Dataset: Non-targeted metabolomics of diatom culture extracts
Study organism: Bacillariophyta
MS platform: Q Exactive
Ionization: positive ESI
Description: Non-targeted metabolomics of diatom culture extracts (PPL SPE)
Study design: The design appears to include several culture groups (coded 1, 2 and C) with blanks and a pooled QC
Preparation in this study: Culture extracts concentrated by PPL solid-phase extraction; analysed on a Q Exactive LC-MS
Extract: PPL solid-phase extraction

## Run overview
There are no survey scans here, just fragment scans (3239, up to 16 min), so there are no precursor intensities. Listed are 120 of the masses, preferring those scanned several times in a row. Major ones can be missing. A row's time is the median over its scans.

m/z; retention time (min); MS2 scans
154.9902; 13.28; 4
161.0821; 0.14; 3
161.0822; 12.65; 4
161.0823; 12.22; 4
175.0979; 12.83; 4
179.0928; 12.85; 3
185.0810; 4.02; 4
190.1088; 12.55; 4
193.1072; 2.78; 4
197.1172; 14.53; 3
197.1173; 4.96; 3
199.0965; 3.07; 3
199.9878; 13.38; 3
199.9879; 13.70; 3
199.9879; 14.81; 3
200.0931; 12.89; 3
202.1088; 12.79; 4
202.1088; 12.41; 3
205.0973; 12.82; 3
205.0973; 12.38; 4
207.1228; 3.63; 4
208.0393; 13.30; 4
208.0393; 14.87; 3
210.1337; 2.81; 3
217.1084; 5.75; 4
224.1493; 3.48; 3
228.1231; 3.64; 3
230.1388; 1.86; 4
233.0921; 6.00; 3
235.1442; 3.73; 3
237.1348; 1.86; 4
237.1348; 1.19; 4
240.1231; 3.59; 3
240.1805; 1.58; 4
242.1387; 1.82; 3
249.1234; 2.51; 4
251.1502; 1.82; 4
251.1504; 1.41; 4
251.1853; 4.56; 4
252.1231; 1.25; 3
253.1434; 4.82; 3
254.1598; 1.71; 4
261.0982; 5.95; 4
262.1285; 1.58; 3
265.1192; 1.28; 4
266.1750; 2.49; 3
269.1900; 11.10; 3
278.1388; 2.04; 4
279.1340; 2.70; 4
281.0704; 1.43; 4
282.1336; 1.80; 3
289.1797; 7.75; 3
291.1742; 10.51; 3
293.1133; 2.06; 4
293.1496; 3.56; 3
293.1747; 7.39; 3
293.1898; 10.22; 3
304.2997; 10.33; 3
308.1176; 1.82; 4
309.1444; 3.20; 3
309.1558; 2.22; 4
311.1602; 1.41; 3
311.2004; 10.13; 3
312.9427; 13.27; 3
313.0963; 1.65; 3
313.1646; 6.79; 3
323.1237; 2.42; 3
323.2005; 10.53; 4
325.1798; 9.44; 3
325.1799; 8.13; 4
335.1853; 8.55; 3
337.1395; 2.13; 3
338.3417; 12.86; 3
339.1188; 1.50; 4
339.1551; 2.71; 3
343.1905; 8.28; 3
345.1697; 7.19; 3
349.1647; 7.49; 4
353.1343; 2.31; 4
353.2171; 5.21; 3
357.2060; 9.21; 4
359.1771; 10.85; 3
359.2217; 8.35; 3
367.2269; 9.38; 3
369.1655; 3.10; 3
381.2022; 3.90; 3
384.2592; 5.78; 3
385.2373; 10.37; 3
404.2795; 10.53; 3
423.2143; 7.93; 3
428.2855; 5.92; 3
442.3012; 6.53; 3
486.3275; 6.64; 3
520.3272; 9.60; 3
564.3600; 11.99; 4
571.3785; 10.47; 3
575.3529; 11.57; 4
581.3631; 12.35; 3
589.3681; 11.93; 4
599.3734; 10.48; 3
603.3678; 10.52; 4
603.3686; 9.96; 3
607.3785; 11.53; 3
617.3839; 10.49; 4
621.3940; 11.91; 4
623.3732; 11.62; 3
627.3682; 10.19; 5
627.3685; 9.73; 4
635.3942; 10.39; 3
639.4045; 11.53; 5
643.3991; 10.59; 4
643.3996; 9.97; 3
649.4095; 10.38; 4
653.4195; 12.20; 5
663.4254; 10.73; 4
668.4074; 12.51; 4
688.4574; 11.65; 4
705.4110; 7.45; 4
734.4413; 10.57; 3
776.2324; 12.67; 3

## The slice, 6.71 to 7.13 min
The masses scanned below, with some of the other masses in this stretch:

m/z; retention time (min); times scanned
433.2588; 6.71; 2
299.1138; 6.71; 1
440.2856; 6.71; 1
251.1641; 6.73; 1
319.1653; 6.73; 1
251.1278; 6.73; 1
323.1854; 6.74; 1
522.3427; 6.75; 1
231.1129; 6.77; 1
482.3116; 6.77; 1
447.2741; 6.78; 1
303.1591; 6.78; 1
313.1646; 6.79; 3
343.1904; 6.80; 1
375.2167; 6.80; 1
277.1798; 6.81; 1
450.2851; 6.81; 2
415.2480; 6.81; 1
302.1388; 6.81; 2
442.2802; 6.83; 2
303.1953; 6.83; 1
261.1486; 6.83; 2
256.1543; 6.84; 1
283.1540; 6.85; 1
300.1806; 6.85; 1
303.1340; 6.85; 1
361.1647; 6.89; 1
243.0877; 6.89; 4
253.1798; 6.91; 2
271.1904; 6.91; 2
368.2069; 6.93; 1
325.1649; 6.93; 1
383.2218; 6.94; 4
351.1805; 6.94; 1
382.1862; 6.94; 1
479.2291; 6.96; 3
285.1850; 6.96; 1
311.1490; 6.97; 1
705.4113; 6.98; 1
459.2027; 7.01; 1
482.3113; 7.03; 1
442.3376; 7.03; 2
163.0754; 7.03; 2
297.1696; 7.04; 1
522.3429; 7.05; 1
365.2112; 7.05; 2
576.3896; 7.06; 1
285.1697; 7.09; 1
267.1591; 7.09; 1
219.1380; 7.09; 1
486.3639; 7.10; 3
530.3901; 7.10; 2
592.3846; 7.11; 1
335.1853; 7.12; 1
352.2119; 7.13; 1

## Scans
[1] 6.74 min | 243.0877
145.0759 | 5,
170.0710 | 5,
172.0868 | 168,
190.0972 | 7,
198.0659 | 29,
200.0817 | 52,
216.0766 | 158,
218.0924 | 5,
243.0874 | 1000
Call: [M+H]+ of lumichrome (C12H10N4O2); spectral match. Cc1cc2nc3nc(O)nc(O)c3nc2cc1C Isomers are not excluded.
Fragment ions: 172.0868 = C10H10N3+ loss of C2HNO2 | 198.0659 = C11H8N3O+ loss of CH3NO | 200.0817 = C11H10N3O+ loss of HNCO | 216.0766 = C11H10N3O2+ loss of HCN | 243.0874 = C12H11N4O2+ precursor

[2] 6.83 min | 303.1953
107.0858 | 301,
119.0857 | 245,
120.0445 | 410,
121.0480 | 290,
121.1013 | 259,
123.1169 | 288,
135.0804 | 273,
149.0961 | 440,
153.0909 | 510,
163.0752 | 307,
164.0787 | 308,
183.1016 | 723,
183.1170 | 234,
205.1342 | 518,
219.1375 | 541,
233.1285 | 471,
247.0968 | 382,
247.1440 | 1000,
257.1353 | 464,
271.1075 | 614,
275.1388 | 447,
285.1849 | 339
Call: Ion formula probably C19H27O3+.
Fragment ions: 107.0858 = C8H11+ | 119.0857 = C9H11+ | 123.1169 = C9H15+ | 153.0909 = C9H13O2+ | 163.0752 = C10H11O2+ | 183.1016 = C10H15O3+ | 183.1170 = C14H15+ | 219.1375 = C14H19O2+ loss of C5H8O | 285.1849 = C19H25O2+ loss of H2O

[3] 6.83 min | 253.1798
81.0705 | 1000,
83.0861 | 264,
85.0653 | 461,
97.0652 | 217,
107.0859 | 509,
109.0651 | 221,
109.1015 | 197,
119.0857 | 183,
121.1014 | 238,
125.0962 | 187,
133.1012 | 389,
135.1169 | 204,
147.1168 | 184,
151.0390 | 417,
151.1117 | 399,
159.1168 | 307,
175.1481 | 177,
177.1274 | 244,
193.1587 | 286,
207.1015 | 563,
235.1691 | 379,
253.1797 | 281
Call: Ion formula C15H25O3+; adduct and structure open.
Fragment ions: 81.0705 = C6H9+ | 83.0861 = C6H11+ | 85.0653 = C5H9O+ | 97.0652 = C6H9O+ | 107.0859 = C8H11+ | 109.0651 = C7H9O+ | 109.1015 = C8H13+ | 119.0857 = C9H11+ | 125.0962 = C8H13O+ | 135.1169 = C10H15+ | 147.1168 = C11H15+ | 151.1117 = C10H15O+ | 159.1168 = C12H15+ | 175.1481 = C13H19+ loss of C2H6O3 | 177.1274 = C12H17O+ loss of C3H8O2 | 193.1587 = C13H21O+ loss of C2H4O2 | 235.1691 = C15H23O2+ loss of H2O | 253.1797 = C15H25O3+ precursor

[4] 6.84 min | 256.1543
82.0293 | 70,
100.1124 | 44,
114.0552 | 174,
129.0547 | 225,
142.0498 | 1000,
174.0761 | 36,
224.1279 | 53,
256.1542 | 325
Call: Ion formula C13H22NO4+; adduct and structure open.
Fragment ions: 82.0293 = C4H4NO+ | 100.1124 = C6H14N+ | 114.0552 = C5H8NO2+ | 129.0547 = C6H9O3+ | 142.0498 = C6H8NO3+ | 224.1279 = C12H18NO3+ loss of CH4O | 256.1542 = C13H22NO4+ precursor

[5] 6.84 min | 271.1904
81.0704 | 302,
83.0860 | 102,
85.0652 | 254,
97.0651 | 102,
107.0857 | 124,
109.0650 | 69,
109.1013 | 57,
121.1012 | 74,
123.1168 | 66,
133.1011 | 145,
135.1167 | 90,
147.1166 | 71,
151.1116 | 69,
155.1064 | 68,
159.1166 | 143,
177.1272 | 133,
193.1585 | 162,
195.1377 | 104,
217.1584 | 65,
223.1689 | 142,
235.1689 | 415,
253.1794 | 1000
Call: Ion C15H27O4+, likely [M+H]+ of C15H26O4; structure open.
Fragment ions: 81.0704 = C6H9+ | 83.0860 = C6H11+ | 85.0652 = C5H9O+ | 97.0651 = C6H9O+ | 107.0857 = C8H11+ | 109.0650 = C7H9O+ | 109.1013 = C8H13+ | 123.1168 = C9H15+ | 135.1167 = C10H15+ | 147.1166 = C11H15+ | 151.1116 = C10H15O+ | 155.1064 = C9H15O2+ | 159.1166 = C12H15+ | 177.1272 = C12H17O+ | 193.1585 = C13H21O+ loss of C2H6O3 | 195.1377 = C12H19O2+ loss of C3H8O2 | 217.1584 = C15H21O+ loss of 3 H2O | 223.1689 = C14H23O2+ loss of CH4O2 | 235.1689 = C15H23O2+ loss of 2 H2O | 253.1794 = C15H25O3+ loss of H2O

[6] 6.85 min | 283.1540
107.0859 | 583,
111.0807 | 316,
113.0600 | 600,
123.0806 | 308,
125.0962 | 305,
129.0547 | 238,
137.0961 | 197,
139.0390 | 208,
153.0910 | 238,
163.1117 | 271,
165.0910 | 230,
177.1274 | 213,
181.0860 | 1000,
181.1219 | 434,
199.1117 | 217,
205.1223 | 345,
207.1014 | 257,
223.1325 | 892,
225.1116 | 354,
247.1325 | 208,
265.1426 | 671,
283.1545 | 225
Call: Ion formula C15H23O5+; adduct and structure open.
Fragment ions: 107.0859 = C8H11+ | 111.0807 = C7H11O+ | 113.0600 = C6H9O2+ | 125.0962 = C8H13O+ | 129.0547 = C6H9O3+ | 137.0961 = C9H13O+ | 139.0390 = C7H7O3+ | 153.0910 = C9H13O2+ | 163.1117 = C11H15O+ | 165.0910 = C10H13O2+ | 177.1274 = C12H17O+ | 181.0860 = C10H13O3+ | 181.1219 = C11H17O2+ | 199.1117 = C14H15O+ | 205.1223 = C13H17O2+ loss of C2H6O3 | 207.1014 = C12H15O3+ loss of C3H8O2 | 223.1325 = C13H19O3+ loss of C2H4O2 | 225.1116 = C12H17O4+ loss of C3H6O | 247.1325 = C15H19O3+ loss of 2 H2O | 265.1426 = C15H21O4+ loss of H2O | 283.1545 = C15H23O5+ precursor

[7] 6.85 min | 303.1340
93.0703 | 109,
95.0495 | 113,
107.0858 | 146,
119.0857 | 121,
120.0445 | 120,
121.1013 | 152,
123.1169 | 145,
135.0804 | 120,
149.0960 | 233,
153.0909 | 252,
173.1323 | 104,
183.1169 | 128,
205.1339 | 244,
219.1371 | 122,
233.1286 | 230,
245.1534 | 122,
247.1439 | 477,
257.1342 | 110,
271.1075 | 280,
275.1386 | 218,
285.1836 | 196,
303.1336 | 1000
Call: Ion formula probably C16H19N2O4+. The call may need more than this one scan.
Fragment ions: 93.0703 = C7H9+ | 95.0495 = C6H7O+ | 107.0858 = C8H11+ | 119.0857 = C9H11+ | 120.0445 = C7H6NO+ | 123.1169 = C9H15+ | 153.0909 = C9H13O2+ | 173.1323 = C13H17+ | 183.1169 = C14H15+ | 205.1339 = C12H17N2O+ loss of C4H2O3 | 219.1371 = C14H19O2+ loss of C2N2O2 | 233.1286 = C13H17N2O2+ loss of C3H2O2 | 247.1439 = C14H19N2O2+ loss of C2O2 | 271.1075 = C15H15N2O3+ loss of CH4O | 275.1386 = C15H19N2O3+ loss of CO | 303.1336 = C16H19N2O4+ precursor

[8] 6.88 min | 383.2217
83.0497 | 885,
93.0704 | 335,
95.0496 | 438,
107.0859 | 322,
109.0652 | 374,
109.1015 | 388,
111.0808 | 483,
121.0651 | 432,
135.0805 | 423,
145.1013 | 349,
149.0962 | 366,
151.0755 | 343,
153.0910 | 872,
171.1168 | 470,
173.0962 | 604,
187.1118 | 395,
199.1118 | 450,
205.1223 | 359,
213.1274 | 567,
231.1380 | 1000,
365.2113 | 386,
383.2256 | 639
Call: Mass differences fit H2O to 365.2113. Low-mass fragments fit 171.1168 C13H15+, 153.0910 C9H13O2+, 151.0755 C9H11O2+, 121.0651 C8H9O+, 111.0808 C7H11O+, 109.1015 C8H13+, 109.0652 C7H9O+, 107.0859 C8H11+, 95.0496 C6H7O+. No formula scored well. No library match.

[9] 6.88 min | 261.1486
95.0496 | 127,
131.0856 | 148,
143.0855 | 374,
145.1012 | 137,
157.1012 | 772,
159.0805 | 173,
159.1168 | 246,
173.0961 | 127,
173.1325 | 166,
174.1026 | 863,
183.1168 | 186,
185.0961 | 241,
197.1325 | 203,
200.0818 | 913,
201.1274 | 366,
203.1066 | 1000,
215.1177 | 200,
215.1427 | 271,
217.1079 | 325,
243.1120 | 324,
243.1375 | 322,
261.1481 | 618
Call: Ion C16H21O3+, likely [M+H]+ of C16H20O3; structure open.
Fragment ions: 95.0496 = C6H7O+ | 131.0856 = C10H11+ | 143.0855 = C11H11+ | 157.1012 = C12H13+ | 159.0805 = C11H11O+ | 159.1168 = C12H15+ | 173.0961 = C12H13O+ loss of C4H8O2 | 173.1325 = C13H17+ loss of C3H4O3 | 183.1168 = C14H15+ loss of C2H6O3 | 185.0961 = C13H13O+ loss of C3H8O2 | 197.1325 = C15H17+ loss of CH2O2 + H2O | 201.1274 = C14H17O+ loss of C2H4O2 | 203.1066 = C13H15O2+ loss of C3H6O | 215.1427 = C15H19O+ loss of CH2O2 | 243.1375 = C16H19O2+ loss of H2O | 261.1481 = C16H21O3+ precursor

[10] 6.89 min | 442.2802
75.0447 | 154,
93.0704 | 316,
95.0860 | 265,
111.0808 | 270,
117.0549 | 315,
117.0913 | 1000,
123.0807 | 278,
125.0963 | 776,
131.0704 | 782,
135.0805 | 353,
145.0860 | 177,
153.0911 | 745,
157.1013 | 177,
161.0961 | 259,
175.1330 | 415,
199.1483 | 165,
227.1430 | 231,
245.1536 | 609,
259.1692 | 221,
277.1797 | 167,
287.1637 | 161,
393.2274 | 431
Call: Ion C23H40NO7+, likely [M+NH4]+ of C23H36O7; structure open.
Fragment ions: 75.0447 = C3H7O2+ | 93.0704 = C7H9+ | 95.0860 = C7H11+ | 111.0808 = C7H11O+ | 117.0549 = C5H9O3+ | 117.0913 = C6H13O2+ | 125.0963 = C8H13O+ | 131.0704 = C6H11O3+ | 153.0911 = C9H13O2+ | 157.1013 = C12H13+ | 161.0961 = C11H13O+ | 175.1330 = C9H19O3+ | 199.1483 = C15H19+ | 227.1430 = C16H19O+ | 277.1797 = C17H25O3+ | 393.2274 = C22H33O6+

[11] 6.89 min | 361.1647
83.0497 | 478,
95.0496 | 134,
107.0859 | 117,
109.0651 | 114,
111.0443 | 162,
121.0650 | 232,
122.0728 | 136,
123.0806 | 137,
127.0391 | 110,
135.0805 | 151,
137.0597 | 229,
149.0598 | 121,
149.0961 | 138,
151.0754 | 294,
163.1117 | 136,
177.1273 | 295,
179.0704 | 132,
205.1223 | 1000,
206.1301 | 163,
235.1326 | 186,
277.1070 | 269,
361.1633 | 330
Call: Ion C20H25O6+, likely [M+H]+ of C20H24O6; structure open.
Fragment ions: 83.0497 = C5H7O+ | 95.0496 = C6H7O+ | 107.0859 = C8H11+ | 109.0651 = C7H9O+ | 111.0443 = C6H7O2+ | 121.0650 = C8H9O+ | 122.0728 = C8H10O+• | 127.0391 = C6H7O3+ | 137.0597 = C8H9O2+ | 149.0598 = C9H9O2+ | 151.0754 = C9H11O2+ | 163.1117 = C11H15O+ | 177.1273 = C12H17O+ | 179.0704 = C10H11O3+ | 205.1223 = C13H17O2+ | 206.1301 = C13H18O2+• | 235.1326 = C14H19O3+ | 277.1070 = C15H17O5+ loss of C5H8O | 361.1633 = C20H25O6+ precursor

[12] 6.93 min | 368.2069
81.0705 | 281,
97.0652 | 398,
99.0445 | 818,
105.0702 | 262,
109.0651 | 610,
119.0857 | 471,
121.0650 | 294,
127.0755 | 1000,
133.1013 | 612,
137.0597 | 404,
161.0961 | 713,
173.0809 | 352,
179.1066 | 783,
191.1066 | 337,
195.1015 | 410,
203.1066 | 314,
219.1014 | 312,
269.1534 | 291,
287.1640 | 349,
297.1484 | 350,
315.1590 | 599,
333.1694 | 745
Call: Ion formula C19H30NO6+; adduct and structure open.
Fragment ions: 81.0705 = C6H9+ | 97.0652 = C6H9O+ | 99.0445 = C5H7O2+ | 105.0702 = C8H9+ | 109.0651 = C7H9O+ | 119.0857 = C9H11+ | 121.0650 = C8H9O+ | 127.0755 = C7H11O2+ | 137.0597 = C8H9O2+ | 161.0961 = C11H13O+ | 173.0809 = C8H13O4+ | 179.1066 = C11H15O2+ | 191.1066 = C12H15O2+ | 195.1015 = C11H15O3+ | 203.1066 = C13H15O2+ | 219.1014 = C13H15O3+ | 269.1534 = C18H21O2+ | 287.1640 = C18H23O3+ | 297.1484 = C19H21O3+ | 315.1590 = C19H23O4+ loss of 2 H2O + NH3 | 333.1694 = C19H25O5+ loss of H2O + NH3

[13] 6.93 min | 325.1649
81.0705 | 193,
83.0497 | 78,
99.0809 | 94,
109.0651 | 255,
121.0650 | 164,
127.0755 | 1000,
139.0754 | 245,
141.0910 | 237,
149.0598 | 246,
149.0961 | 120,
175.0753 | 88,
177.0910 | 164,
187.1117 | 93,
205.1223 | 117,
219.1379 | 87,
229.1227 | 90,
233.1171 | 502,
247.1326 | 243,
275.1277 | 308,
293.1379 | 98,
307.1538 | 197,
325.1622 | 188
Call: Ion C17H25O6+, likely [M+H]+ of C17H24O6; structure open.
Fragment ions: 81.0705 = C6H9+ | 83.0497 = C5H7O+ | 99.0809 = C6H11O+ | 109.0651 = C7H9O+ | 121.0650 = C8H9O+ | 127.0755 = C7H11O2+ | 139.0754 = C8H11O2+ | 141.0910 = C8H13O2+ | 149.0598 = C9H9O2+ | 175.0753 = C11H11O2+ | 177.0910 = C11H13O2+ | 187.1117 = C13H15O+ | 205.1223 = C13H17O2+ | 219.1379 = C14H19O2+ | 229.1227 = C15H17O2+ | 233.1171 = C14H17O3+ loss of C3H8O3 | 247.1326 = C15H19O3+ loss of C2H6O3 | 275.1277 = C16H19O4+ | 293.1379 = C16H21O5+ loss of CH4O | 307.1538 = C17H23O5+ loss of H2O | 325.1622 = C17H25O6+ precursor

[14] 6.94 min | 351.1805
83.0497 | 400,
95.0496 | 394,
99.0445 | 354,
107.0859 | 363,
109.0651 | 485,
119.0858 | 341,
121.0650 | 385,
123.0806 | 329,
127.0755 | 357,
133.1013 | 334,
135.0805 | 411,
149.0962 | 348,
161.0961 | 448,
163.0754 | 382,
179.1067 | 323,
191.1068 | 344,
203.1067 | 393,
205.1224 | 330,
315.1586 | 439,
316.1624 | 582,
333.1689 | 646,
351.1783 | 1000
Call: Ion formula C19H27O6+; adduct and structure open.
Fragment ions: 83.0497 = C5H7O+ | 95.0496 = C6H7O+ | 99.0445 = C5H7O2+ | 107.0859 = C8H11+ | 109.0651 = C7H9O+ | 119.0858 = C9H11+ | 121.0650 = C8H9O+ | 127.0755 = C7H11O2+ | 161.0961 = C11H13O+ | 163.0754 = C10H11O2+ | 179.1067 = C11H15O2+ | 191.1068 = C12H15O2+ | 203.1067 = C13H15O2+ | 205.1224 = C13H17O2+ | 315.1586 = C19H23O4+ loss of 2 H2O | 333.1689 = C19H25O5+ loss of H2O | 351.1783 = C19H27O6+ precursor

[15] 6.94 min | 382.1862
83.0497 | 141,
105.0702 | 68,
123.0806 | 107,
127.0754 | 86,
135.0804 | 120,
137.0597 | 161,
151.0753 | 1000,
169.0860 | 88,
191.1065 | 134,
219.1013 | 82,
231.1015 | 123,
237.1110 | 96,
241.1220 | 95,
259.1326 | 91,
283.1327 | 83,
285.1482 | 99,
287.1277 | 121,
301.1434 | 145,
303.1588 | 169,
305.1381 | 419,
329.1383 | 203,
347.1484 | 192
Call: Ion C19H28NO7+, likely [M+NH4]+ of C19H24O7; structure open.
Fragment ions: 83.0497 = C5H7O+ | 105.0702 = C8H9+ | 127.0754 = C7H11O2+ | 137.0597 = C8H9O2+ | 151.0753 = C9H11O2+ | 169.0860 = C9H13O3+ | 191.1065 = C12H15O2+ | 219.1013 = C13H15O3+ | 231.1015 = C14H15O3+ | 241.1220 = C16H17O2+ | 259.1326 = C16H19O3+ | 283.1327 = C18H19O3+ | 285.1482 = C18H21O3+ | 287.1277 = C17H19O4+ | 301.1434 = C18H21O4+ | 303.1588 = C18H23O4+ loss of CH5NO3 | 305.1381 = C17H21O5+ loss of C2H7NO2 | 329.1383 = C19H21O5+ loss of 2 H2O + NH3 | 347.1484 = C19H23O6+ loss of H2O + NH3

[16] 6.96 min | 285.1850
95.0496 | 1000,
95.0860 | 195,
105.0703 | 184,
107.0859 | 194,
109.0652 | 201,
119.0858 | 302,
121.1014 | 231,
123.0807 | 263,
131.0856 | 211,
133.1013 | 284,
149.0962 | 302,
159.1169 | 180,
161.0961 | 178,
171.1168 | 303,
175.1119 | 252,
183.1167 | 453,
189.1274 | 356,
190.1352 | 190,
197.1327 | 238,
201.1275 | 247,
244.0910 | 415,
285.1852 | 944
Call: Ion formula C19H25O2+; adduct and structure open.
Fragment ions: 95.0496 = C6H7O+ | 95.0860 = C7H11+ | 105.0703 = C8H9+ | 107.0859 = C8H11+ | 109.0652 = C7H9O+ | 119.0858 = C9H11+ | 131.0856 = C10H11+ | 159.1169 = C12H15+ | 161.0961 = C11H13O+ | 171.1168 = C13H15+ | 175.1119 = C12H15O+ | 183.1167 = C14H15+ | 189.1274 = C13H17O+ loss of C6H8O | 190.1352 = C13H18O+• | 197.1327 = C15H17+ loss of C4H8O2 | 201.1275 = C14H17O+ loss of C5H8O | 285.1852 = C19H25O2+ precursor

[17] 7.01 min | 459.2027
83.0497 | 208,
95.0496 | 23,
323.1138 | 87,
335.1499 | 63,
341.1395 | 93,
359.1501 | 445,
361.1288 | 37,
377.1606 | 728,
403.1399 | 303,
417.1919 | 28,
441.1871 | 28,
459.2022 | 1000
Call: Mass differences fit C4H8 to 403.1399. Tentative formulas, best first: C26H27N4O4+ 0.40. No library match.

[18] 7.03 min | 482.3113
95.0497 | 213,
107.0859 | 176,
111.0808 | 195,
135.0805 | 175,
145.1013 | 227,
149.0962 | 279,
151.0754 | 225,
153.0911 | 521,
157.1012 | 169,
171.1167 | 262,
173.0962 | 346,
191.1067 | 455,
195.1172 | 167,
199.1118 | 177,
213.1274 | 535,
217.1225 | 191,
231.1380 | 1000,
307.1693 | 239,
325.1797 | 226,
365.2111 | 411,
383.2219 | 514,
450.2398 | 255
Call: Ion C26H44NO7+, likely [M+NH4]+ of C26H40O7; structure open.
Fragment ions: 95.0497 = C6H7O+ | 107.0859 = C8H11+ | 111.0808 = C7H11O+ | 151.0754 = C9H11O2+ | 153.0911 = C9H13O2+ | 157.1012 = C12H13+ | 171.1167 = C13H15+ | 173.0962 = C12H13O+ | 191.1067 = C12H15O2+ | 195.1172 = C15H15+ | 199.1118 = C14H15O+ | 213.1274 = C15H17O+ | 217.1225 = C14H17O2+ | 231.1380 = C15H19O2+ | 365.2111 = C24H29O3+ | 383.2219 = C24H31O4+

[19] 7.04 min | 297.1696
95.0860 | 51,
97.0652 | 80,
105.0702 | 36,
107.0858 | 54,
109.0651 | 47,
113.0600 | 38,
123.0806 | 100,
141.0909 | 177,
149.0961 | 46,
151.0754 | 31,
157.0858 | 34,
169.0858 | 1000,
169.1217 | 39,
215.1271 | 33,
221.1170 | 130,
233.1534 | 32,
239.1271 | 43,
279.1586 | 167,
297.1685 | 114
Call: Ion formula C16H25O5+; adduct and structure open.
Fragment ions: 95.0860 = C7H11+ | 97.0652 = C6H9O+ | 107.0858 = C8H11+ | 109.0651 = C7H9O+ | 141.0909 = C8H13O2+ | 169.0858 = C9H13O3+ | 221.1170 = C13H17O3+ loss of C3H8O2 | 239.1271 = C13H19O4+ loss of C3H6O | 279.1586 = C16H23O4+ loss of H2O | 297.1685 = C16H25O5+ precursor
Chance of each structure for C16H24O5 [M+H]+: CCC1C(=O)OC2OC3(C)CCC4C(C)CCC1C24OO3 (0.10) | CC1CCC2C(C)(C)C(=O)OC3OC4(C)CCC1C32OO4 (0.03) | other (0.87)

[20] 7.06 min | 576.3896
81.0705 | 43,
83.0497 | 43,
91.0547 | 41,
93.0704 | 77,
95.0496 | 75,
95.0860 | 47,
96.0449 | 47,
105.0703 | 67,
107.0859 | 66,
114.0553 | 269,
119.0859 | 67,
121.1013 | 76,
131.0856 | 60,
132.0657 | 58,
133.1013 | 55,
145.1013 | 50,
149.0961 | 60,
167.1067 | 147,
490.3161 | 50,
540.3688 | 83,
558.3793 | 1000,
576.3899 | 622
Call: Ion formula C33H54NO7+; adduct and structure open.
Fragment ions: 81.0705 = C6H9+ | 83.0497 = C5H7O+ | 91.0547 = C7H7+ | 93.0704 = C7H9+ | 95.0496 = C6H7O+ | 95.0860 = C7H11+ | 96.0449 = C5H6NO+ | 105.0703 = C8H9+ | 107.0859 = C8H11+ | 114.0553 = C5H8NO2+ | 119.0859 = C9H11+ | 131.0856 = C10H11+ | 132.0657 = C5H10NO3+ | 167.1067 = C10H15O2+ | 490.3161 = C28H44NO6+ loss of C5H10O | 540.3688 = C33H50NO5+ loss of 2 H2O | 558.3793 = C33H52NO6+ loss of H2O | 576.3899 = C33H54NO7+ precursor

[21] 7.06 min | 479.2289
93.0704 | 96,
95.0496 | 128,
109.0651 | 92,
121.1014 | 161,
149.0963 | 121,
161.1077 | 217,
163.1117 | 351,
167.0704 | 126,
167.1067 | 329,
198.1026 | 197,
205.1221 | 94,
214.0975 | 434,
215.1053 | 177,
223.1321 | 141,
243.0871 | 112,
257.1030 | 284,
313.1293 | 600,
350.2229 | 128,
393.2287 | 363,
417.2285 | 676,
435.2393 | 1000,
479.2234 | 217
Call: Ion C26H31N4O5+, likely [M+H]+ of C26H30N4O5; structure open.
Fragment ions: 93.0704 = C7H9+ | 95.0496 = C6H7O+ | 109.0651 = C7H9O+ | 161.1077 = C10H13N2+ | 163.1117 = C11H15O+ | 167.0704 = C9H11O3+ | 167.1067 = C10H15O2+ | 198.1026 = C12H12N3+ | 205.1221 = C13H17O2+ | 214.0975 = C12H12N3O+ | 215.1053 = C12H13N3O+• | 223.1321 = C13H19O3+ | 243.0871 = C12H11N4O2+ | 257.1030 = C13H13N4O2+ | 313.1293 = C16H17N4O3+ | 350.2229 = C22H28N3O+ | 393.2287 = C23H29N4O2+ loss of C3H2O3 | 417.2285 = C25H29N4O2+ loss of CH2O3 | 435.2393 = C25H31N4O3+ loss of CO2 | 479.2234 = C26H31N4O5+ precursor

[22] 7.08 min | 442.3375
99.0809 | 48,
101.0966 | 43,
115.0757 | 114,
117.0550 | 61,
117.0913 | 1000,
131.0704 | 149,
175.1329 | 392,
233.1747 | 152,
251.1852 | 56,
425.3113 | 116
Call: [M+NH4]+ of C21H44O8, probably PPG (7), CC(O)COC(C)COC(C)COC(C)COC(C)COC(C)COC(C)CO. Class: Organooxygen compounds.
Fragment ions: 99.0809 = C6H11O+ | 101.0966 = C6H13O+ | 115.0757 = C6H11O2+ | 117.0550 = C5H9O3+ | 117.0913 = C6H13O2+ | 131.0704 = C6H11O3+ | 175.1329 = C9H19O3+ | 233.1747 = C12H25O4+ | 251.1852 = C12H27O5+ | 425.3113 = C21H45O8+ loss of NH3
Chance of each structure for C21H44O8 [M+NH4]+: PPG (7), CC(O)COC(C)COC(C)COC(C)COC(C)COC(C)COC(C)CO (0.75) | CC(O)COCC(C)OCC(C)OCC(C)OCC(C)OCC(C)OCC(C)O (0.04) | other (0.21)

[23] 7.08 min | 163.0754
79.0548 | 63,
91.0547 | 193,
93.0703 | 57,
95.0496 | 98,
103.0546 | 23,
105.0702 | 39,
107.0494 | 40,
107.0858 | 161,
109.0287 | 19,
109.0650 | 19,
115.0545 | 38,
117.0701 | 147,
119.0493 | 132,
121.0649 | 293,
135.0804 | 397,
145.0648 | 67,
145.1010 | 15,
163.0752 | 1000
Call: Ion formula C10H11O2+; adduct and structure open.
Fragment ions: 79.0548 = C6H7+ loss of C4H4O2 | 91.0547 = C7H7+ loss of C3H4O2 | 93.0703 = C7H9+ loss of C3H2O2 | 95.0496 = C6H7O+ loss of C4H4O | 103.0546 = C8H7+ loss of C2H4O2 | 105.0702 = C8H9+ loss of C2H2O2 | 107.0494 = C7H7O+ loss of C3H4O | 107.0858 = C8H11+ loss of C2O2 | 109.0287 = C6H5O2+ loss of C4H6 | 109.0650 = C7H9O+ loss of C3H2O | 115.0545 = C9H7+ loss of CH4O2 | 117.0701 = C9H9+ loss of CH2O2 | 119.0493 = C8H7O+ loss of C2H4O | 121.0649 = C8H9O+ loss of C2H2O | 145.0648 = C10H9O+ loss of H2O | 163.0752 = C10H11O2+ precursor

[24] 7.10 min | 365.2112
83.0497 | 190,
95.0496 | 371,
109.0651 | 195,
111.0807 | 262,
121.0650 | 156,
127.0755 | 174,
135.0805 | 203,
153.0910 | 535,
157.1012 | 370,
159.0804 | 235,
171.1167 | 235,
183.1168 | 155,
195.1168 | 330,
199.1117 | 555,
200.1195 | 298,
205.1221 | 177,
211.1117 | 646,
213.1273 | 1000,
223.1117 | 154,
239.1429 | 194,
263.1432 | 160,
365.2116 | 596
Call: Ion formula C24H29O3+; adduct and structure open.
Fragment ions: 83.0497 = C5H7O+ | 95.0496 = C6H7O+ | 109.0651 = C7H9O+ | 111.0807 = C7H11O+ | 121.0650 = C8H9O+ | 127.0755 = C7H11O2+ | 153.0910 = C9H13O2+ | 157.1012 = C12H13+ | 159.0804 = C11H11O+ | 171.1167 = C13H15+ | 183.1168 = C14H15+ | 195.1168 = C15H15+ | 199.1117 = C14H15O+ | 200.1195 = C14H16O+• | 205.1221 = C13H17O2+ | 211.1117 = C15H15O+ | 213.1273 = C15H17O+ | 223.1117 = C16H15O+ | 239.1429 = C17H19O+ | 263.1432 = C19H19O+ | 365.2116 = C24H29O3+ precursor

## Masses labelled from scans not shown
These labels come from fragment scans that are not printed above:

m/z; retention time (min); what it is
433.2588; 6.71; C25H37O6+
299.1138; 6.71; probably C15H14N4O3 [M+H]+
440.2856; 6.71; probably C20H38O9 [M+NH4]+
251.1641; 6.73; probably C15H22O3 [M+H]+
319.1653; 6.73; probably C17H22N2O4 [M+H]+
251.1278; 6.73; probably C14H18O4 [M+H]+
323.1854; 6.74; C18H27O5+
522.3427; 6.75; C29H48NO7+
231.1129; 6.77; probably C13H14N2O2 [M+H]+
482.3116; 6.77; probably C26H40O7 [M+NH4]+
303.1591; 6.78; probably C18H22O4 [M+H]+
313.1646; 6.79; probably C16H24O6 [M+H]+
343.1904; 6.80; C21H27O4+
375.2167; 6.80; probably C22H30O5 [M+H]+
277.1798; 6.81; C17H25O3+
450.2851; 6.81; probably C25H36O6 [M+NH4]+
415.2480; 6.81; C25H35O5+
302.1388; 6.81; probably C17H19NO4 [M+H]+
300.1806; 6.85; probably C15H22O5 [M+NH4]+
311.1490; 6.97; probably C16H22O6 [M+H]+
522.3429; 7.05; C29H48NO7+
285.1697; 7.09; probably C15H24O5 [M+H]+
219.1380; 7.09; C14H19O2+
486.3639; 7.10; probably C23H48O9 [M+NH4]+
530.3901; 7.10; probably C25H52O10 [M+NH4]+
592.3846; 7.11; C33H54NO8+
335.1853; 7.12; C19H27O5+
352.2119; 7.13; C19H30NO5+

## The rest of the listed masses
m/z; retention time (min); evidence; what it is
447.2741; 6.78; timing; probably [M+H-H2O]+ of the molecule that gives 482.3116 (C26H40O7)
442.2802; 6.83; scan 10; probably C23H36O7 [M+NH4]+
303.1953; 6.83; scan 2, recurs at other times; tentatively C19H27O3+ (perhaps background, or a peak's tail)
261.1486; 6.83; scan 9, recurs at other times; probably C16H20O3 [M+H]+ (perhaps background, or a peak's tail)
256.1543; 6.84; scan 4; C13H22NO4+
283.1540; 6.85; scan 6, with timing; probably [M+H]+ of the molecule that gives 300.1806 (C15H22O5)
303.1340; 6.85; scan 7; tentatively C16H19N2O4+
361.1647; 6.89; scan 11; probably C20H24O6 [M+H]+
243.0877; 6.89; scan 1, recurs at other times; putatively lumichrome, C12H10N4O2 [M+H]+ (perhaps background, or a peak's tail)
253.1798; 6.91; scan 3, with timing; probably [M+H-H2O]+ of the molecule that gives 271.1904 (C15H26O4)
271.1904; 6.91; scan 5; probably C15H26O4 [M+H]+
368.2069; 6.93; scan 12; C19H30NO6+
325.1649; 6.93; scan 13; probably C17H24O6 [M+H]+
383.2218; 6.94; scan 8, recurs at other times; no label (perhaps background, or a peak's tail)
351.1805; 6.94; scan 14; C19H27O6+
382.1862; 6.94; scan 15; probably C19H24O7 [M+NH4]+
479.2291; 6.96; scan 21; probably C26H30N4O5 [M+H]+
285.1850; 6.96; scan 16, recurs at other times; C19H25O2+ (perhaps background, or a peak's tail)
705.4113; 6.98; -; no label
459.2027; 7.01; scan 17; no label
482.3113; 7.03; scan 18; probably C26H40O7 [M+NH4]+
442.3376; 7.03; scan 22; likely PPG (7), C21H44O8 [M+NH4]+, usually a lab contaminant
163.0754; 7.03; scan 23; C10H11O2+
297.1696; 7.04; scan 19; C16H25O5+
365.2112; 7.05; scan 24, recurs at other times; C24H29O3+ (perhaps background, or a peak's tail)
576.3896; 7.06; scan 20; C33H54NO7+
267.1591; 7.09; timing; probably [M+H-H2O]+ of the molecule that gives 285.1697 (C15H24O5)

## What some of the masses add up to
- At 6.77 min, 2 masses probably come from one molecule, C26H40O7: 482.3116 [M+NH4]+ and 447.2741 [M+H-H2O]+.
- At 6.85 min, 2 masses probably come from one molecule, C15H22O5: 300.1806 [M+NH4]+ and 283.1540 [M+H]+.
- At 6.91 min, 2 masses probably come from one molecule, C15H26O4: 271.1904 [M+H]+ and 253.1798 [M+H-H2O]+.
- At 7.09 min, 2 masses probably come from one molecule, C15H24O5: 285.1697 [M+H]+ and 267.1591 [M+H-H2O]+.